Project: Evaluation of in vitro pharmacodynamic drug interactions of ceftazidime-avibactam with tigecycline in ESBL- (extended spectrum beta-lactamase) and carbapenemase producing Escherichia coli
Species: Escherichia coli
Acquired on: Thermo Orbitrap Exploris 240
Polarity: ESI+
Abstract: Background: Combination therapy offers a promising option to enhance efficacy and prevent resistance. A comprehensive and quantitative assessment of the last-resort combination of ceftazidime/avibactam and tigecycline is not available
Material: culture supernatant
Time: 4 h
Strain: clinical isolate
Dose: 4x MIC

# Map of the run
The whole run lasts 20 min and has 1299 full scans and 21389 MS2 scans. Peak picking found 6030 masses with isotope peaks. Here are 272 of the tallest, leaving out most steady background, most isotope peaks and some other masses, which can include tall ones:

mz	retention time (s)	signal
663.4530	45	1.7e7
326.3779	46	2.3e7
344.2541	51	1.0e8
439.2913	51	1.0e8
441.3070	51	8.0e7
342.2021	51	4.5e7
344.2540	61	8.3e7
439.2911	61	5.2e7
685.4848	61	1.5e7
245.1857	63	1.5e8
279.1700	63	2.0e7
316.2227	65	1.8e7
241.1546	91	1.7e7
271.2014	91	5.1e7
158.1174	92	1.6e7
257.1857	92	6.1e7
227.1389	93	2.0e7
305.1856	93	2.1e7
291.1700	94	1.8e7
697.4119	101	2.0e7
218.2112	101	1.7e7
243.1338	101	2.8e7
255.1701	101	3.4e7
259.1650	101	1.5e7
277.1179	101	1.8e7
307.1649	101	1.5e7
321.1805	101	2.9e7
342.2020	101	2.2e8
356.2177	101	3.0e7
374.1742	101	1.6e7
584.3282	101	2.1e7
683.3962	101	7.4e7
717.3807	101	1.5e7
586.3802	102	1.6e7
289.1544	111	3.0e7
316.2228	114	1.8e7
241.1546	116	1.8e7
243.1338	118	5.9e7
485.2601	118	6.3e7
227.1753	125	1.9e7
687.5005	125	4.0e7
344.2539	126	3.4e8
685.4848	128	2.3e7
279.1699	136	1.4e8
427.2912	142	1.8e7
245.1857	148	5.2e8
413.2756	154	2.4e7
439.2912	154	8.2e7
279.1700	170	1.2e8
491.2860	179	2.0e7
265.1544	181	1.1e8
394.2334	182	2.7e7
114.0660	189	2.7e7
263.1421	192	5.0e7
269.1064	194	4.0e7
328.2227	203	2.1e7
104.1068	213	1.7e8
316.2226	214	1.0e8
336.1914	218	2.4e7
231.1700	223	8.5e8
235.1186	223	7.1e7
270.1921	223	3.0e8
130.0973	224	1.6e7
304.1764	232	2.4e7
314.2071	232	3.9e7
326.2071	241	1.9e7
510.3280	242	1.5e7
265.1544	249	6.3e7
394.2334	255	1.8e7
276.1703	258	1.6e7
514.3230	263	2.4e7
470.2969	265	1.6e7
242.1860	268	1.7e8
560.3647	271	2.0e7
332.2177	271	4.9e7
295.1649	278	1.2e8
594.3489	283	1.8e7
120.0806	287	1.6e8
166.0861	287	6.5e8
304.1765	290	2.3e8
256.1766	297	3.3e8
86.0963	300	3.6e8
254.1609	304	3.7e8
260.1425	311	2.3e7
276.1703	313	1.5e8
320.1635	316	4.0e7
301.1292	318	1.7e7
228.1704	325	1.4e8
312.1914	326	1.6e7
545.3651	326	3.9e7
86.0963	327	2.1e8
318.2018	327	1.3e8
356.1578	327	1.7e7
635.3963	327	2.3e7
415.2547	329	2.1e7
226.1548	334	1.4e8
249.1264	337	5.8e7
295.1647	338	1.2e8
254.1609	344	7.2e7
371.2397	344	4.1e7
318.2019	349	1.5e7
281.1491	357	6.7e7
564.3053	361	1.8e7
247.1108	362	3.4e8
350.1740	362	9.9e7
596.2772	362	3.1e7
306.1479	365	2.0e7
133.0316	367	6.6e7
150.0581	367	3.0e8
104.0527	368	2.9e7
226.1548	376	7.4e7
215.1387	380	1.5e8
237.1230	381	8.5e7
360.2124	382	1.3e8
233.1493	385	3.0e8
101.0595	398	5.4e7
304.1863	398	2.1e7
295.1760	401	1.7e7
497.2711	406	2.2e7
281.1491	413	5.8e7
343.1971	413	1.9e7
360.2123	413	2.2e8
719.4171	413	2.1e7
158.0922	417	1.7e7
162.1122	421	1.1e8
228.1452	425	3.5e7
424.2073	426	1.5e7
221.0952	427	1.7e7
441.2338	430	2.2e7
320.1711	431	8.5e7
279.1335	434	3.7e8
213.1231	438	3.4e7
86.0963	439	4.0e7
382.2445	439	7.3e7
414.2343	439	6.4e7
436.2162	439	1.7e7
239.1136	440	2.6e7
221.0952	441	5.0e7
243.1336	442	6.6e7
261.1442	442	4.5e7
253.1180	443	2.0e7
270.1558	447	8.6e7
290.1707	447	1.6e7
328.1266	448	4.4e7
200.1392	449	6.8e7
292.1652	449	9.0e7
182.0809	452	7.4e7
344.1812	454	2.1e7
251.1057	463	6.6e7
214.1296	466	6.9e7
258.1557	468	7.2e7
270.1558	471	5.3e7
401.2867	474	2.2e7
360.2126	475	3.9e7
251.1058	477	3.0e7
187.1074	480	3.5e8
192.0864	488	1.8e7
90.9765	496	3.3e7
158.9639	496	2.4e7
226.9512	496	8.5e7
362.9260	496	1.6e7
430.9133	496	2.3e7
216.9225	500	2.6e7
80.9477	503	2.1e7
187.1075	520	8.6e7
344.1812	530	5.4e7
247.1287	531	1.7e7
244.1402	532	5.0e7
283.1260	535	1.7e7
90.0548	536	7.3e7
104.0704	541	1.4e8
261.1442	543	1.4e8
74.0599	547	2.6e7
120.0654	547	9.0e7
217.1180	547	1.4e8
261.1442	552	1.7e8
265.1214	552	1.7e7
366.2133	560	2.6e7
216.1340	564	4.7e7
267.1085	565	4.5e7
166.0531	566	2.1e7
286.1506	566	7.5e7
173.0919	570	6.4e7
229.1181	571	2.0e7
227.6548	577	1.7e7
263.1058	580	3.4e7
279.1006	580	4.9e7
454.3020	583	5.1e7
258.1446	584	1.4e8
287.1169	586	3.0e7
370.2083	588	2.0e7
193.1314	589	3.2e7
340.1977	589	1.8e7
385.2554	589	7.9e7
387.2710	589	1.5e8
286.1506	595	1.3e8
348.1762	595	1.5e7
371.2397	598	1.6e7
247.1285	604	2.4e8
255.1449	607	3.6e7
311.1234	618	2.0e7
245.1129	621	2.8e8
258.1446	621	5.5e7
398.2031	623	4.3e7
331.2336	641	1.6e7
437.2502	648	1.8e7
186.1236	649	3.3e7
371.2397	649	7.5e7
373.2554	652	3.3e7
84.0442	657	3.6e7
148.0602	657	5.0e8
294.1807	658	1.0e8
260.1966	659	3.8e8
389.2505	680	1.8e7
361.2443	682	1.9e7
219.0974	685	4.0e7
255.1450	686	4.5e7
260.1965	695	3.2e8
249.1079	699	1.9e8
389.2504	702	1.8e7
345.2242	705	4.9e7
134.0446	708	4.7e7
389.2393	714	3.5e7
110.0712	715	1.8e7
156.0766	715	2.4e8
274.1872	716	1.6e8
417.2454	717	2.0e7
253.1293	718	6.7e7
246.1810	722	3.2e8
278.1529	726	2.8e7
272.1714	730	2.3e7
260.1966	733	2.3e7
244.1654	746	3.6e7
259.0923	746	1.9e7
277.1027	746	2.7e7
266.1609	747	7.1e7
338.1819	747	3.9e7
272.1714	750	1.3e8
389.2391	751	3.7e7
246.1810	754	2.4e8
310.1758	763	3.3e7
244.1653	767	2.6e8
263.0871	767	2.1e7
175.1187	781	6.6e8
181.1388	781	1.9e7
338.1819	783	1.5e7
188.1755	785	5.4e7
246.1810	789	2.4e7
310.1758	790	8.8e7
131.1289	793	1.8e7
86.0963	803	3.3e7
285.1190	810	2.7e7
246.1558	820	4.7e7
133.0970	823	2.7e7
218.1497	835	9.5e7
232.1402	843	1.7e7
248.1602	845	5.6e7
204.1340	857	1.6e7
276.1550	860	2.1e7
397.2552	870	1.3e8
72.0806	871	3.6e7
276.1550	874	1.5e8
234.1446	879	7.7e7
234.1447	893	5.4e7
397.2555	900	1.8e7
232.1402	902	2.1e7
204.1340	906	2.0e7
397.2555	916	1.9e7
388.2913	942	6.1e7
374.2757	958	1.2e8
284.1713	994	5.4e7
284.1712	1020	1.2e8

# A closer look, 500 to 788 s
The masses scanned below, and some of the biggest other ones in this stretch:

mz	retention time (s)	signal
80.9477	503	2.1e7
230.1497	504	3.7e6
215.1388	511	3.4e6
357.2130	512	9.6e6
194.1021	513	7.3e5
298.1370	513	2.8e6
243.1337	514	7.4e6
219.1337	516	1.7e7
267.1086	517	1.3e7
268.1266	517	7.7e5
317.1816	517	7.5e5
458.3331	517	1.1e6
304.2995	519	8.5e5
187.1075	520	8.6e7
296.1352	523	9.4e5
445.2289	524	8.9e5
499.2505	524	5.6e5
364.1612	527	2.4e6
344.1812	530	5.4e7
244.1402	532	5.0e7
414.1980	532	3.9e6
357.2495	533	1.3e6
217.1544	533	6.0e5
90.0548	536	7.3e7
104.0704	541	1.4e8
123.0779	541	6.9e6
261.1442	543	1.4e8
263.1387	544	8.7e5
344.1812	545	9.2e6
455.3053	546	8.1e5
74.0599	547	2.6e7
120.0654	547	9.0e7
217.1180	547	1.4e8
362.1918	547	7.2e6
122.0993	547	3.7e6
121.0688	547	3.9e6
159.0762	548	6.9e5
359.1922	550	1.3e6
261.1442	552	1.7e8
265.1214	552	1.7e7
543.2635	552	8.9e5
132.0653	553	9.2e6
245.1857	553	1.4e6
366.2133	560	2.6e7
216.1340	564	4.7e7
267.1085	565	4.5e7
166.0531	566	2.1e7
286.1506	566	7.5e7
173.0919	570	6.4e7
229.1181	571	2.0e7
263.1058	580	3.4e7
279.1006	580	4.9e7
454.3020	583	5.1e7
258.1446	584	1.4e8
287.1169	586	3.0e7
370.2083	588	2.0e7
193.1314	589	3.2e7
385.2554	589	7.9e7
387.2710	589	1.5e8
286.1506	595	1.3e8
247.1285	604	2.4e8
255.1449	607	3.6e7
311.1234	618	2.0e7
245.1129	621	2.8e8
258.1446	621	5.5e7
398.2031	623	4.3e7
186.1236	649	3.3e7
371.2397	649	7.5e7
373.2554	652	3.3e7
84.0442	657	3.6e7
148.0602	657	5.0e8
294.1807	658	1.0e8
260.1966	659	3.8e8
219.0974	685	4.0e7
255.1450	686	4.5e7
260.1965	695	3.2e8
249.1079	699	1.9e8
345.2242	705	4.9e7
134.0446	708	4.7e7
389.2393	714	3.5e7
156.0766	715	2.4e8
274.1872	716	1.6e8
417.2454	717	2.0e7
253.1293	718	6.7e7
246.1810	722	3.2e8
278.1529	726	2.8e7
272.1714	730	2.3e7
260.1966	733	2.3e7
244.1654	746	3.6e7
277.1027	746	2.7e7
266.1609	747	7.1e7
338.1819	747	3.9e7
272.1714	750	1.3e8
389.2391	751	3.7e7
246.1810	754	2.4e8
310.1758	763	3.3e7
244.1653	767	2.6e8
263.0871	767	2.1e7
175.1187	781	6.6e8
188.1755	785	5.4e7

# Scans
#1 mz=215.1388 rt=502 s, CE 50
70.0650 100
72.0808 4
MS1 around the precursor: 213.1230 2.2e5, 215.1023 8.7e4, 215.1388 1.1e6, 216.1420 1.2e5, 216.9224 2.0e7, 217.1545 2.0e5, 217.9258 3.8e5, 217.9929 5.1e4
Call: [M+H]+ of C10H18N2O3; probably H-Pro-Val-OH, CC(C)C(NC(=O)C1CCCN1)C(=O)O or a near isomer.
Peak assignments: 70.0650 C4H8N+

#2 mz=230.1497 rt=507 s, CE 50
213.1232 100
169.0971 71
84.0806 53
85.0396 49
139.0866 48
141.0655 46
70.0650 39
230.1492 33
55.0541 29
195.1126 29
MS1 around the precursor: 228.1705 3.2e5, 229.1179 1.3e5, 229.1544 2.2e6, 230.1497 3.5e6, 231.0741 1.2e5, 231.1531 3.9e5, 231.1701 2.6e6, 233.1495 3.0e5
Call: Ion C10H20N3O3+, likely [M+H]+ of C10H19N3O3; structure open.
Peak assignments: 230.1492 C10H20N3O3+ (precursor); 213.1232 C10H17N2O3+; 195.1126 C10H15N2O2+; 169.0971 C8H13N2O2+; 141.0655 C6H9N2O2+; 139.0866 C7H11N2O+; 85.0396 C3H5N2O+; 84.0806 C5H10N+; 70.0650 C4H8N+; 55.0541 C4H7+
Possible structures for C10H19N3O3 [M+H]+ (probability): CC(O)C1NC(=O)C(CCCCN)NC1=O (in silico) (13%); other (87%)

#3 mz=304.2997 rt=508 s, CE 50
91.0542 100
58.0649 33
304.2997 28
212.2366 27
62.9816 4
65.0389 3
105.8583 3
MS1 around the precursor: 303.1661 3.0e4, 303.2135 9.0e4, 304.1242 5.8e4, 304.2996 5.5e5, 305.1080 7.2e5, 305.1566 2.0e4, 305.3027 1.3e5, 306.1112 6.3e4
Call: Composition C21H38N+; not identified further. Class: Benzene and substituted derivatives.
Peak assignments: 304.2997 C21H38N+ (precursor); 212.2366 C14H30N+; 91.0542 C7H7+; 58.0649 C3H8N+

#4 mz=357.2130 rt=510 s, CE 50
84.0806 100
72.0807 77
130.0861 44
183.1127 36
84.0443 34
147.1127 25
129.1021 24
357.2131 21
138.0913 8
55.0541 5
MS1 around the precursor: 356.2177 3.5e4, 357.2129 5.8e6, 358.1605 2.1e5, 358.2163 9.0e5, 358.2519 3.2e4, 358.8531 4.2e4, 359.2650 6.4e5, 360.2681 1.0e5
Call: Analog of PyroGlu-Pro-Lys (NCCCCC(NC(=O)C1CCCN1C(=O)C1CCC(=O)N1)C(=O)O); mass difference +2.0157, +H2. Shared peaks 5, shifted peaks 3. Formula C16H28N4O5, [M+H]+. Likely change: two more hydrogens (a reduced form). Treat the relationship as a lead only.
Peak assignments: 357.2131 C16H29N4O5+ (precursor); 183.1127 C9H15N2O2+; 147.1127 C6H15N2O2+; 130.0861 C6H12NO2+; 129.1021 C6H13N2O+; 84.0806 C5H10N+; 84.0443 C4H6NO+; 72.0807 C4H10N+

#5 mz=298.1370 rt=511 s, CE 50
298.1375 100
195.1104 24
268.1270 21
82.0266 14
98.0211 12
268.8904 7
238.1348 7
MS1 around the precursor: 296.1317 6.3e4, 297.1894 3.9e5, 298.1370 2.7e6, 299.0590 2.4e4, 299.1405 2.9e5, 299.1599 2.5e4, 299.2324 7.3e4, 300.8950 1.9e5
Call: Ion C11H21N3NaO5+, likely [M+Na]+ of C11H21N3O5; structure open.
Peak assignments: 298.1375 C11H21N3NaO5+ (precursor); 268.1270 C10H19N3NaO4+; 195.1104 C8H16N2NaO2+; 98.0211 C2H5NNaO2+; 82.0266 C2H5NNaO+
Possible structures for C11H21N3O5 [M+Na]+ (probability): Ser-Ile-Gly, CCC(C)C(NC(=O)C(N)CO)C(=O)NCC(=O)O (8%); Ser-Leu-Gly, CC(C)CC(NC(=O)C(N)CO)C(=O)NCC(=O)O (4%); other (88%)

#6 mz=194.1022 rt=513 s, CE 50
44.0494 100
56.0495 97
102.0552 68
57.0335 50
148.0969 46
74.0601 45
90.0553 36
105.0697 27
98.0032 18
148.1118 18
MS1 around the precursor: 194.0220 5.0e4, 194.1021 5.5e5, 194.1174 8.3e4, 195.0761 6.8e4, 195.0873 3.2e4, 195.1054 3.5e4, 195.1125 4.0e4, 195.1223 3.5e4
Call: Ion C7H16NO5+, likely [M+H]+ of C7H15NO5; structure open.
Peak assignments: 148.0969 C6H14NO3+; 102.0552 C4H8NO2+; 90.0553 C3H8NO2+; 74.0601 C3H8NO+; 57.0335 C3H5O+; 56.0495 C3H6N+; 44.0494 C2H6N+
Possible structures for C7H15NO5 [M+H]+ (probability): CC(NCC(O)C(O)CO)C(=O)O (32%); CC(NC(CO)(CO)CO)C(=O)O (16%); CC(O)C(=O)NC(CO)(CO)CO (4%); other (48%)

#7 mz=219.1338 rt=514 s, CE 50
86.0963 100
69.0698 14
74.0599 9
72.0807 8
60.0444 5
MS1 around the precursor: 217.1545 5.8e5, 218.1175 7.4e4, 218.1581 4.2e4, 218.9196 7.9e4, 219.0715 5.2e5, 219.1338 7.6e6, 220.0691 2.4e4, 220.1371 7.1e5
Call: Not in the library, but it fragments like gamma-Glutamyl-2-aminobutyric acid (CCC(NC(=O)CCC(N)C(=O)O)C(=O)O) offset by -13.9793 = +H2 -O. (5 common, 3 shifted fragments) Ion C9H19N2O4+, neutral C9H18N2O4. Reads as a carbonyl reduced to CH2. The scaffold is a hypothesis.
Peak assignments: 86.0963 C5H12N+; 74.0599 C3H8NO+; 72.0807 C4H10N+; 69.0698 C5H9+; 60.0444 C2H6NO+

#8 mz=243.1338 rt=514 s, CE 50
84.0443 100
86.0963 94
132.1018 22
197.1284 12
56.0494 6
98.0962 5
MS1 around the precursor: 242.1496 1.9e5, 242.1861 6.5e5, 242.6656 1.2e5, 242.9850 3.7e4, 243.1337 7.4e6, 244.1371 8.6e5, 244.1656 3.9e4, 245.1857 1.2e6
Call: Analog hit: Pyroglutamylvaline | CC(C)C(NC(=O)C1CCC(=O)N1)C(=O)O | [M+H]+ | delta +14.0157 | +CH2. 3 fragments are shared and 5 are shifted. Likely C11H18N2O4, observed as [M+H]+. Probably one more CH2 (methylated form or homolog); the site is not known. The formula is firmer than the structure.
Peak assignments: 197.1284 C10H17N2O2+; 132.1018 C6H14NO2+; 86.0963 C5H12N+; 84.0443 C4H6NO+; 56.0494 C3H6N+

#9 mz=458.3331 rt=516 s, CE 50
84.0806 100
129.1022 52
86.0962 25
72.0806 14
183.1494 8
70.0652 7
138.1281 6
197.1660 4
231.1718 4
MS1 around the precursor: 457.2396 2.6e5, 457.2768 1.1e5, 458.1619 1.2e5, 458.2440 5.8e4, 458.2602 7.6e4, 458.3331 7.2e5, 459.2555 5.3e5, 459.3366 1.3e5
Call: Composition C22H44N5O5+; not identified further. Class: Polypeptides.
Peak assignments: 183.1494 C10H19N2O+; 138.1281 C9H16N+; 129.1022 C6H13N2O+; 86.0962 C5H12N+; 84.0806 C5H10N+; 72.0806 C4H10N+; 70.0652 C4H8N+

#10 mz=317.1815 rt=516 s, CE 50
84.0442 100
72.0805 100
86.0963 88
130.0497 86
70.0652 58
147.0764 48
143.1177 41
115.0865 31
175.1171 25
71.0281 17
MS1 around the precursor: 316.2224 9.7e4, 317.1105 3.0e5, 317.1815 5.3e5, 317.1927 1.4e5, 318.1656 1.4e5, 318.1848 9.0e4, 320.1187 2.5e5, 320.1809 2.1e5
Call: Ion C13H25N4O5+, likely [M+H]+ of C13H24N4O5; structure open.
Peak assignments: 147.0764 C5H11N2O3+; 143.1177 C7H15N2O+; 130.0497 C5H8NO3+; 115.0865 C5H11N2O+; 86.0963 C5H12N+; 84.0442 C4H6NO+; 72.0805 C4H10N+; 70.0652 C4H8N+

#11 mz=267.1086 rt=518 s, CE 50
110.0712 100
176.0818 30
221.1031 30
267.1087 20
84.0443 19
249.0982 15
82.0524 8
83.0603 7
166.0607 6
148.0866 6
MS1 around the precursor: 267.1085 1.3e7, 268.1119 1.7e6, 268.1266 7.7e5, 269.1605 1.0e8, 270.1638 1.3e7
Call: Composition C11H15N4O4+; not identified further.
Peak assignments: 267.1087 C11H15N4O4+ (precursor); 249.0982 C11H13N4O3+; 221.1031 C10H13N4O2+; 176.0818 C9H10N3O+; 166.0607 C7H8N3O2+; 148.0866 C8H10N3+; 110.0712 C5H8N3+; 84.0443 C4H6NO+; 83.0603 C4H7N2+

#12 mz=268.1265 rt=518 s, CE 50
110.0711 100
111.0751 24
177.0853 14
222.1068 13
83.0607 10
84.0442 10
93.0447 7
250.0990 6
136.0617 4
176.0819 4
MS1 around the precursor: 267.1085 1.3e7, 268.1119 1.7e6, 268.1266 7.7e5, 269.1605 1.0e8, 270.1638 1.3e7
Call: Composition C10H19N3NaO4+; not identified further. Another ion of the same compound would help confirm this.
Peak assignments: 176.0819 C9H10N3O+; 110.0711 C5H8N3+; 93.0447 C5H5N2+; 84.0442 C4H6NO+; 83.0607 C4H7N2+

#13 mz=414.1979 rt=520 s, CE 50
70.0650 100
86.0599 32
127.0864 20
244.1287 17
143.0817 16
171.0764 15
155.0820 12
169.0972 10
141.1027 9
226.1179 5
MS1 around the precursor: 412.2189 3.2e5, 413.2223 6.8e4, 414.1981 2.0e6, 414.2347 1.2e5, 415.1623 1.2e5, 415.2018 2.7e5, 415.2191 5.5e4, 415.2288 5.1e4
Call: Ion C17H28N5O7+, likely [M+H]+ of C17H27N5O7; structure open.
Peak assignments: 244.1287 C10H18N3O4+; 226.1179 C10H16N3O3+; 171.0764 C7H11N2O3+; 169.0972 C8H13N2O2+; 155.0820 C7H11N2O2+; 143.0817 C6H11N2O2+; 141.1027 C7H13N2O+; 127.0864 C6H11N2O+; 86.0599 C4H8NO+; 70.0650 C4H8N+
Possible structures for C17H27N5O7 [M+H]+ (probability): CC(NC(=O)C1CCCN1C(=O)CNC(=O)C1CC(O)CN1)C(=O)NCC(=O)O (in silico) (17%); other (83%)

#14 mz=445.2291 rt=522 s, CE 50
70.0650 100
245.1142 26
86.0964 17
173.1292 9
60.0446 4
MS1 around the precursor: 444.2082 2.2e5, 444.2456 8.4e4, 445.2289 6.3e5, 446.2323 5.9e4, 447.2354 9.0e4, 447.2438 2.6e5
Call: Ion C19H33N4O8+, likely [M+H]+ of C19H32N4O8; structure open.
Peak assignments: 173.1292 C8H17N2O2+; 86.0964 C5H12N+; 70.0650 C4H8N+; 60.0446 C2H6NO+

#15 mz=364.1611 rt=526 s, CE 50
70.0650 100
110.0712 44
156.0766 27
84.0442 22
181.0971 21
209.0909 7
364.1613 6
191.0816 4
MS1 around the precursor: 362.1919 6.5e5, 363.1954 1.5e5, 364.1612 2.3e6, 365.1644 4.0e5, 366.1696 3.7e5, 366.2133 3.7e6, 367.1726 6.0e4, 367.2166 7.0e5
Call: Ion C16H22N5O5+, likely [M+H]+ of C16H21N5O5; structure open. Class: Polypeptides.
Peak assignments: 364.1613 C16H22N5O5+ (precursor); 191.0816 C10H11N2O2+; 181.0971 C9H13N2O2+; 156.0766 C6H10N3O2+; 110.0712 C5H8N3+; 84.0442 C4H6NO+; 70.0650 C4H8N+
Possible structures (probability): O=C1CCC(C(=O)N2CCCC2C(=O)NC(Cc2cnc[nH]2)C(=O)O)N1 as [M+H]+ (in silico) (17%); NC(CCC(=O)O)C(=O)N1CCCC1C(=O)NC(Cc1cnc[nH]1)C(=O)O as [M+H-H2O]+ (8%); O=C1CCC(C(=O)NC(CC2C=NC=N2)C(=O)N2CCCC2C(=O)O)N1 as [M+H]+ (3%); other (72%)

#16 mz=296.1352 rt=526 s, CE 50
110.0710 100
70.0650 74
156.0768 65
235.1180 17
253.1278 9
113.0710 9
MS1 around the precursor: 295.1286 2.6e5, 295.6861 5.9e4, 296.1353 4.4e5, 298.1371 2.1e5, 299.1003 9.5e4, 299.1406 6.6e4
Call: Ion C12H18N5O4+, likely [M+H]+ of C12H17N5O4; structure open.
Peak assignments: 235.1180 C11H15N4O2+; 156.0768 C6H10N3O2+; 113.0710 C5H9N2O+; 110.0710 C5H8N3+; 70.0650 C4H8N+
Possible structures for C12H17N5O4 [M+H]+ (probability): NC(=O)N1CCCC1C(=O)NC(Cc1cnc[nH]1)C(=O)O (in silico) (14%); other (86%)

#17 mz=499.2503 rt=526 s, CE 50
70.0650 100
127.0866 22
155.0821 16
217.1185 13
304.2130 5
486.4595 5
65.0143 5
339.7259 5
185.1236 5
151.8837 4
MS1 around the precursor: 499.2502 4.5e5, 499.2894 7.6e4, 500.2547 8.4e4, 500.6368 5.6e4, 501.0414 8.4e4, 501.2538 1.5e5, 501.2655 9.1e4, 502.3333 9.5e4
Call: Ion C21H35N6O8+, likely [M+H]+ of C21H34N6O8; structure open. Class: Polypeptides.
Peak assignments: 304.2130 C16H26N5O+; 155.0821 C7H11N2O2+; 127.0866 C6H11N2O+; 70.0650 C4H8N+; 65.0143 C3HN2+

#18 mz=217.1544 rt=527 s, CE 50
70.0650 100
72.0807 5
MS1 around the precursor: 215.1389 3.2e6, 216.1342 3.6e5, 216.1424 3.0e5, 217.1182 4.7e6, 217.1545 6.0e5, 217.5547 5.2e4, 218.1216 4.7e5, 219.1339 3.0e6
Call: Composition C10H21N2O3+; not identified further.
Peak assignments: 72.0807 C4H10N+; 70.0650 C4H8N+
Possible structures for C10H20N2O3 [M+H]+ (probability): Ornithine-C5:0, CCCCC(=O)NC(CCCN)C(=O)O (7%); Valylvaline, CC(C)C(N)C(=O)NC(C(=O)O)C(C)C (4%); other (89%)

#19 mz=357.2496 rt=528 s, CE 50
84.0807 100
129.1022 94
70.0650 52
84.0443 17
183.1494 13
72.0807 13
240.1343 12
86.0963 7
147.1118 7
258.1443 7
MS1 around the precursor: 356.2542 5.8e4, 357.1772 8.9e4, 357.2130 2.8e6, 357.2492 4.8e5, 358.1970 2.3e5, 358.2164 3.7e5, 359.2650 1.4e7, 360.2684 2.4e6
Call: Ion C17H33N4O4+, likely [M+H]+ of C17H32N4O4; structure open.
Peak assignments: 258.1443 C11H20N3O4+; 240.1343 C11H18N3O3+; 183.1494 C10H19N2O+; 147.1118 C6H15N2O2+; 129.1022 C6H13N2O+; 86.0963 C5H12N+; 84.0807 C5H10N+; 84.0443 C4H6NO+; 72.0807 C4H10N+; 70.0650 C4H8N+

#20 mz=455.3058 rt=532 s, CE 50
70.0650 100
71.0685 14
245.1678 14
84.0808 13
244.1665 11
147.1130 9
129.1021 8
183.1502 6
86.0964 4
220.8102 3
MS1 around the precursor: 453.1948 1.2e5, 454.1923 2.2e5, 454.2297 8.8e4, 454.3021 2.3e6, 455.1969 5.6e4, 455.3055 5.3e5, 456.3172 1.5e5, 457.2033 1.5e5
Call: Composition C22H40N5O5+; not identified further. The selected precursor is its M+1 isotope peak.

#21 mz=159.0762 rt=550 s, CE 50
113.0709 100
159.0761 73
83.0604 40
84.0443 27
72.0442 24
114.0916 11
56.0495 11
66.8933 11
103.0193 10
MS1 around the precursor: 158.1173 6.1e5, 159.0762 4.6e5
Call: [M+H]+ of C6H10N2O3. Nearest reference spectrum 5-hydroxyectoine, CC1=NC(C(=O)O)C(O)CN1; the fit is partial, so an isomer is as likely.
Peak assignments: 159.0761 C6H11N2O3+ (precursor); 113.0709 C5H9N2O+; 84.0443 C4H6NO+; 83.0604 C4H7N2+; 72.0442 C3H6NO+; 56.0495 C3H6N+

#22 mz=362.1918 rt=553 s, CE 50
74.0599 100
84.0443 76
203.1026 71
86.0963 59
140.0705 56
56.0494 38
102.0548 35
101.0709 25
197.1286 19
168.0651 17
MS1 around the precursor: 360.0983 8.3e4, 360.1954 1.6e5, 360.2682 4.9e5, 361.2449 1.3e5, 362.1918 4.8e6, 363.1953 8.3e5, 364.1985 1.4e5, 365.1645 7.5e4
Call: [M+H]+ of C15H27N3O7; a weak lead is Thr-Glu-Ile, CCC(C)C(NC(=O)C(CCC(=O)O)NC(=O)C(N)C(C)O)C(=O)O or something close to it.
Peak assignments: 203.1026 C8H15N2O4+; 197.1286 C10H17N2O2+; 168.0651 C8H10NO3+; 140.0705 C7H10NO2+; 102.0548 C4H8NO2+; 101.0709 C4H9N2O+; 86.0963 C5H12N+; 84.0443 C4H6NO+; 74.0599 C3H8NO+; 56.0494 C3H6N+
Possible structures for C15H27N3O7 [M+H]+ (probability): Thr-Glu-Ile, CCC(C)C(NC(=O)C(CCC(=O)O)NC(=O)C(N)C(C)O)C(=O)O (17%); Thr-Ile-Glu, CCC(C)C(NC(=O)C(N)C(C)O)C(=O)NC(CCC(=O)O)C(=O)O (3%); other (80%)

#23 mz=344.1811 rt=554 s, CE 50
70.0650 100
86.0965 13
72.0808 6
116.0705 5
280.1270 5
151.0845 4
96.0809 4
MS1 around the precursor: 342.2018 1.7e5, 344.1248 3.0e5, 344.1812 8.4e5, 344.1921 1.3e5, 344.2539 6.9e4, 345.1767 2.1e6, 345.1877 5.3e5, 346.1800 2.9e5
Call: By mass alone: 116.0705 C5H10NO2+, 86.0965 C5H12N+, 72.0808 C4H10N+, 70.0650 C4H8N+. Commonly read as 70.0650 (proline immonium), though other structures fit. No formula scored well. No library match.

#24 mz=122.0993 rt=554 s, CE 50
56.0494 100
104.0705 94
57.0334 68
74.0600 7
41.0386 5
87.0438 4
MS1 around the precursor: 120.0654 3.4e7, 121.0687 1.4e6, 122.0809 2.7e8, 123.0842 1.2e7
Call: No formula scored well. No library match. The spectrum may be mixed.

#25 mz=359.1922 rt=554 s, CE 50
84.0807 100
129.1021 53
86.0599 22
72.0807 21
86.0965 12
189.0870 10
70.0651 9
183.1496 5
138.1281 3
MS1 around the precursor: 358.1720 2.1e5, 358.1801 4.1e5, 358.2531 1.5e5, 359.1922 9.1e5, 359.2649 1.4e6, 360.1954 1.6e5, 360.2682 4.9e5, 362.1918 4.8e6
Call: Ion C15H27N4O6+, likely [M+H]+ of C15H26N4O6; structure open. The spectrum may be mixed.
Peak assignments: 189.0870 C7H13N2O4+; 183.1496 C10H19N2O+; 129.1021 C6H13N2O+; 86.0965 C5H12N+; 86.0599 C4H8NO+; 84.0807 C5H10N+; 72.0807 C4H10N+; 70.0651 C4H8N+

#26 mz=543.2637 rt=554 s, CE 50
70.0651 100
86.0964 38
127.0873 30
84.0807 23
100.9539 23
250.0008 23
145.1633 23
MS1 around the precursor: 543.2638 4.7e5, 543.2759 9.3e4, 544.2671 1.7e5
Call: [2M+Na]+ of C11H20N2O5; probably Leu-Glu, CC(C)CC(N)C(=O)NC(CCC(=O)O)C(=O)O or a near isomer. Another ion of the same compound would help confirm this.
Peak assignments: 127.0873 C6H11N2O+; 86.0964 C5H12N+; 84.0807 C5H10N+; 70.0651 C4H8N+

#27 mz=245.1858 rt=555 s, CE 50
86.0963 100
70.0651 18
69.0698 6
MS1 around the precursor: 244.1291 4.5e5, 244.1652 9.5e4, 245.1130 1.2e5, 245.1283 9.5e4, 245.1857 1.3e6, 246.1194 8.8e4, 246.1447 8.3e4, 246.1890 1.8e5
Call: [M+H]+ of C12H24N2O3; a weak lead is H-Leu-Ile-OH, CCC(C)C(NC(=O)C(N)CC(C)C)C(=O)O or something close to it.
Peak assignments: 86.0963 C5H12N+; 70.0651 C4H8N+; 69.0698 C5H9+

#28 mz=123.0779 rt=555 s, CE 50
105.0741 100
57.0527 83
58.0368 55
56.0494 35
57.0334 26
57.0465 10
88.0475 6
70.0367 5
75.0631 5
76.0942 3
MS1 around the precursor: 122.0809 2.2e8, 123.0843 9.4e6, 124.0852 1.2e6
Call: By mass alone: 57.0334 C3H5O+, 56.0494 C3H6N+. No formula scored well. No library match. The spectrum may be mixed.

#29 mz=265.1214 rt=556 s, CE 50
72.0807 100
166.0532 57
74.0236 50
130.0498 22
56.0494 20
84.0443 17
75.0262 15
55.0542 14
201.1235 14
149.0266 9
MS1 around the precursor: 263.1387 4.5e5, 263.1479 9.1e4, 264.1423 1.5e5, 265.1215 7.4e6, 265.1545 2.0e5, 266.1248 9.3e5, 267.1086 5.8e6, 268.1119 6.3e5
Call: [M+H]+ of C10H20N2O4S; a weak lead is CC(C)C(N)C(=O)NC(CC[S+](C)[O-])C(=O)O or something close to it. Class: Carboxylic acids and derivatives.
Peak assignments: 201.1235 C9H17N2O3+; 166.0532 C5H12NO3S+; 149.0266 C5H9O3S+; 130.0498 C5H8NO3+; 84.0443 C4H6NO+; 74.0236 C2H4NO2+; 72.0807 C4H10N+; 56.0494 C3H6N+; 55.0542 C4H7+

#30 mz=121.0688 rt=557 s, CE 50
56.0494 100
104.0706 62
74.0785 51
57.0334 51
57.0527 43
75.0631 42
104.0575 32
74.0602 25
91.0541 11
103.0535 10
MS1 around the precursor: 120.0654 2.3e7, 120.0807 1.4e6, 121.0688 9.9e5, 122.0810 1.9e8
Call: Composition C4H10NO3+; not identified further. The selected precursor is its M+1 isotope peak.

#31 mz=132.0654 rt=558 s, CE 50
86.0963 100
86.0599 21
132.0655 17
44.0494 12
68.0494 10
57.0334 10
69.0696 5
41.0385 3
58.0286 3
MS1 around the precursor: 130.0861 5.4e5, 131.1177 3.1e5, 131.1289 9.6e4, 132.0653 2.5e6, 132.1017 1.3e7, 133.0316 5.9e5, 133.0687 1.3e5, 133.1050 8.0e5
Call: Composition C5H10NO3+; not identified further. Some main peaks are unassigned, so the spectrum may be mixed. The spectrum may be mixed.

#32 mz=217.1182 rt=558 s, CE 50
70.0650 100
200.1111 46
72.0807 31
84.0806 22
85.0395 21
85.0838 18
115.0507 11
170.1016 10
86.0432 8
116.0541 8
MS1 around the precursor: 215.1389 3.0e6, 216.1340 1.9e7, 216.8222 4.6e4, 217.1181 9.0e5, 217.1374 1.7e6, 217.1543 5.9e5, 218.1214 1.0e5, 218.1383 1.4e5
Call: Ion C9H17N2O4+, likely [M+H]+ of C9H16N2O4; structure open. The spectrum may be mixed.
Peak assignments: 115.0507 C4H7N2O2+; 85.0395 C3H5N2O+; 84.0806 C5H10N+; 72.0807 C4H10N+; 70.0650 C4H8N+

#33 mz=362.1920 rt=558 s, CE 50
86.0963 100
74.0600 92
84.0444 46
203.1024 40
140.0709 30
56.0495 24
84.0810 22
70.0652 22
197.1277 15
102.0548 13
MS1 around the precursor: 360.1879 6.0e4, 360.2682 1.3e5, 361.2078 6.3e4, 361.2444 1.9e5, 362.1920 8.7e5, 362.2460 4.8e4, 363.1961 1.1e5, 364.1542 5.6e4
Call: [M+H]+ of C15H27N3O7; a weak lead is Thr-Glu-Ile, CCC(C)C(NC(=O)C(CCC(=O)O)NC(=O)C(N)C(C)O)C(=O)O or something close to it. Class: Polypeptides.
Peak assignments: 203.1024 C8H15N2O4+; 197.1277 C10H17N2O2+; 140.0709 C7H10NO2+; 102.0548 C4H8NO2+; 86.0963 C5H12N+; 84.0810 C5H10N+; 84.0444 C4H6NO+; 74.0600 C3H8NO+; 70.0652 C4H8N+; 56.0495 C3H6N+

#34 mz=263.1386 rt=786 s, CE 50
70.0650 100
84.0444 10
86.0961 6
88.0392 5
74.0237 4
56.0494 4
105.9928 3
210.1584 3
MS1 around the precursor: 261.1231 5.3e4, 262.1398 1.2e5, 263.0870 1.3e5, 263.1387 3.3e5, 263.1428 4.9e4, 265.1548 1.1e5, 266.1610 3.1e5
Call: Ion formula probably C14H19N2O3+.
Peak assignments: 88.0392 C3H6NO2+; 86.0961 C5H12N+; 84.0444 C4H6NO+; 74.0237 C2H4NO2+; 70.0650 C4H8N+

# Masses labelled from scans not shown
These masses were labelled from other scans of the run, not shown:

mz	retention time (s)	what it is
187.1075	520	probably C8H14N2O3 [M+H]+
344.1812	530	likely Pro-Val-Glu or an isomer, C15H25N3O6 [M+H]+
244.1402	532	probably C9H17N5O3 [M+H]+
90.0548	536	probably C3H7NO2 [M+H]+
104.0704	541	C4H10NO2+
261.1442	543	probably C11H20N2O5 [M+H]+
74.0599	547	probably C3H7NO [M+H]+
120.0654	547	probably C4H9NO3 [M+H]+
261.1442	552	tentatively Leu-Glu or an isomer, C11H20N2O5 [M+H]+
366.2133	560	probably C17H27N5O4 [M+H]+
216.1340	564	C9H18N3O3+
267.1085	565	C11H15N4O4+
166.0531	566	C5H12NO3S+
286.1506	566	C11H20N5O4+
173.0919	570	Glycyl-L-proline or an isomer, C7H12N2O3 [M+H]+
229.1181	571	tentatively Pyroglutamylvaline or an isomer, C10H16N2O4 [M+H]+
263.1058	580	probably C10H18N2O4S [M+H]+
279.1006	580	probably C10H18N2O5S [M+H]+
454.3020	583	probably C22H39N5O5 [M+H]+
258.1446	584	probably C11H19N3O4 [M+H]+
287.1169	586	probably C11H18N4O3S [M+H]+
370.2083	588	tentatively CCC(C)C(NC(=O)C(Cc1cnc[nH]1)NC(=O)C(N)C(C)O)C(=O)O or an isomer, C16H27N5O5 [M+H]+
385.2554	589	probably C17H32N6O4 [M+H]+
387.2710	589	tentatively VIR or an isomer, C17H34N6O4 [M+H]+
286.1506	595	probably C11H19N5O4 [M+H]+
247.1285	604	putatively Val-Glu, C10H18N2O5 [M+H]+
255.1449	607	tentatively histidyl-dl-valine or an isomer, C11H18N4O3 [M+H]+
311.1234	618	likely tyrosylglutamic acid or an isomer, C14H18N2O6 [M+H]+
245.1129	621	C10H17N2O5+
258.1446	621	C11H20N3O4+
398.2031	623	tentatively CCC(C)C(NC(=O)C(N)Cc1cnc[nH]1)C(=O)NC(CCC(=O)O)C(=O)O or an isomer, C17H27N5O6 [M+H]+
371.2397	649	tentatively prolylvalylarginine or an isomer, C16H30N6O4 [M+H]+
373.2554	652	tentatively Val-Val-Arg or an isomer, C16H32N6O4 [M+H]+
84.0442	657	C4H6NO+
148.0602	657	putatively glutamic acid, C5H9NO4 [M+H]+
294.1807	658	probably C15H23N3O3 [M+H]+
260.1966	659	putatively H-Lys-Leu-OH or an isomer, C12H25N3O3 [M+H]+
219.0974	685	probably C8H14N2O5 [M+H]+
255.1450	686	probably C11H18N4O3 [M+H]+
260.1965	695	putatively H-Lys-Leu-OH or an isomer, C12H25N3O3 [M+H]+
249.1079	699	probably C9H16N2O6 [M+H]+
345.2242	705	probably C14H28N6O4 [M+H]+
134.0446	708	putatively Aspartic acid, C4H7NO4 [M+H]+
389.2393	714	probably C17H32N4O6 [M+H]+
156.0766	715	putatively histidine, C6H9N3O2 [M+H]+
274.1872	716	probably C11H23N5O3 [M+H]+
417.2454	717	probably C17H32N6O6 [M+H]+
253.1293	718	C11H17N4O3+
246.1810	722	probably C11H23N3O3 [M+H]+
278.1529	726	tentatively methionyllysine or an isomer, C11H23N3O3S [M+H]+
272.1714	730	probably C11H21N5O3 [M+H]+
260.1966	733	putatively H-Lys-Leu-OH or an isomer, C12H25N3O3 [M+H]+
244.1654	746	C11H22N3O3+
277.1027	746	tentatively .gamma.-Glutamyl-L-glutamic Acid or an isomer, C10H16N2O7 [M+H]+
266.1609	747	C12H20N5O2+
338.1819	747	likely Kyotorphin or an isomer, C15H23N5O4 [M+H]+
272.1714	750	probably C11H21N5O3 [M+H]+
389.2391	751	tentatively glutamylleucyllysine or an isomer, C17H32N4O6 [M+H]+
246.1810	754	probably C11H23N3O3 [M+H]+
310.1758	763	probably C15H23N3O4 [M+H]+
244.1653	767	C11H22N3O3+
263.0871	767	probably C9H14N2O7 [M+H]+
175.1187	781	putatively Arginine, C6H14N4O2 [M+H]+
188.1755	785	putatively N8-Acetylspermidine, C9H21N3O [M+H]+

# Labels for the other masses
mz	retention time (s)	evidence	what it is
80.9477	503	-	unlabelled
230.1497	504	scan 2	probably C10H19N3O3 [M+H]+
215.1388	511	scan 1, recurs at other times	likely H-Pro-Val-OH or an isomer, C10H18N2O3 [M+H]+ (perhaps background, or a peak's tail)
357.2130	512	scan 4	probably C16H28N4O5 [M+H]+
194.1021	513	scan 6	probably C7H15NO5 [M+H]+
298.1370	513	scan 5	probably C11H21N3O5 [M+Na]+
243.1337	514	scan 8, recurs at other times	probably C11H18N2O4 [M+H]+ (perhaps background, or a peak's tail)
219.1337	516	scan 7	C9H19N2O4+
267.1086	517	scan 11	C11H15N4O4+
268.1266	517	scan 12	probably C10H19N3NaO4+
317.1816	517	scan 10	probably C13H24N4O5 [M+H]+
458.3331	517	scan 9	C22H44N5O5+
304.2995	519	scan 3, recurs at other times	C21H38N+ (perhaps background, or a peak's tail)
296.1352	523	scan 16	probably C12H17N5O4 [M+H]+
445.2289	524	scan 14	probably C19H32N4O8 [M+H]+
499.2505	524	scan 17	probably C21H34N6O8 [M+H]+
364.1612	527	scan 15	probably C16H21N5O5 [M+H]+
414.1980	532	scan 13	probably C17H27N5O7 [M+H]+
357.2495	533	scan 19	probably C17H32N4O4 [M+H]+
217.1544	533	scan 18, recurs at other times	C10H21N2O3+ (perhaps background, or a peak's tail)
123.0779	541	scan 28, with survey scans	probably an isotope peak of 122.0809
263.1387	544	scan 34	tentatively C14H19N2O3+
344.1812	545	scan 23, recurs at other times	unlabelled (perhaps background, or a peak's tail)
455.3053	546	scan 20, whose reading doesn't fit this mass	unlabelled
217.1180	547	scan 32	probably C9H16N2O4 [M+H]+ (the spectrum may be mixed)
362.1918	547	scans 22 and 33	tentatively Thr-Glu-Ile or an isomer, C15H27N3O7 [M+H]+
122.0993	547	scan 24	unlabelled
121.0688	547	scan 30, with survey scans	probably an isotope peak of 120.0654
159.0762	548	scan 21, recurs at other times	tentatively 5-hydroxyectoine or an isomer, C6H10N2O3 [M+H]+ (perhaps background, or a peak's tail)
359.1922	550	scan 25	probably C15H26N4O6 [M+H]+ (the spectrum may be mixed)
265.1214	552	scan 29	tentatively CC(C)C(N)C(=O)NC(CC[S+](C)[O-])C(=O)O or an isomer, C10H20N2O4S [M+H]+
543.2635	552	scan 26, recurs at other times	likely Leu-Glu or an isomer, C11H20N2O5 [2M+Na]+ (perhaps background, or a peak's tail)
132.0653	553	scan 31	probably C5H10NO3+ (the spectrum may be mixed)
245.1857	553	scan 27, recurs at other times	tentatively H-Leu-Ile-OH or an isomer, C12H24N2O3 [M+H]+ (perhaps background, or a peak's tail)
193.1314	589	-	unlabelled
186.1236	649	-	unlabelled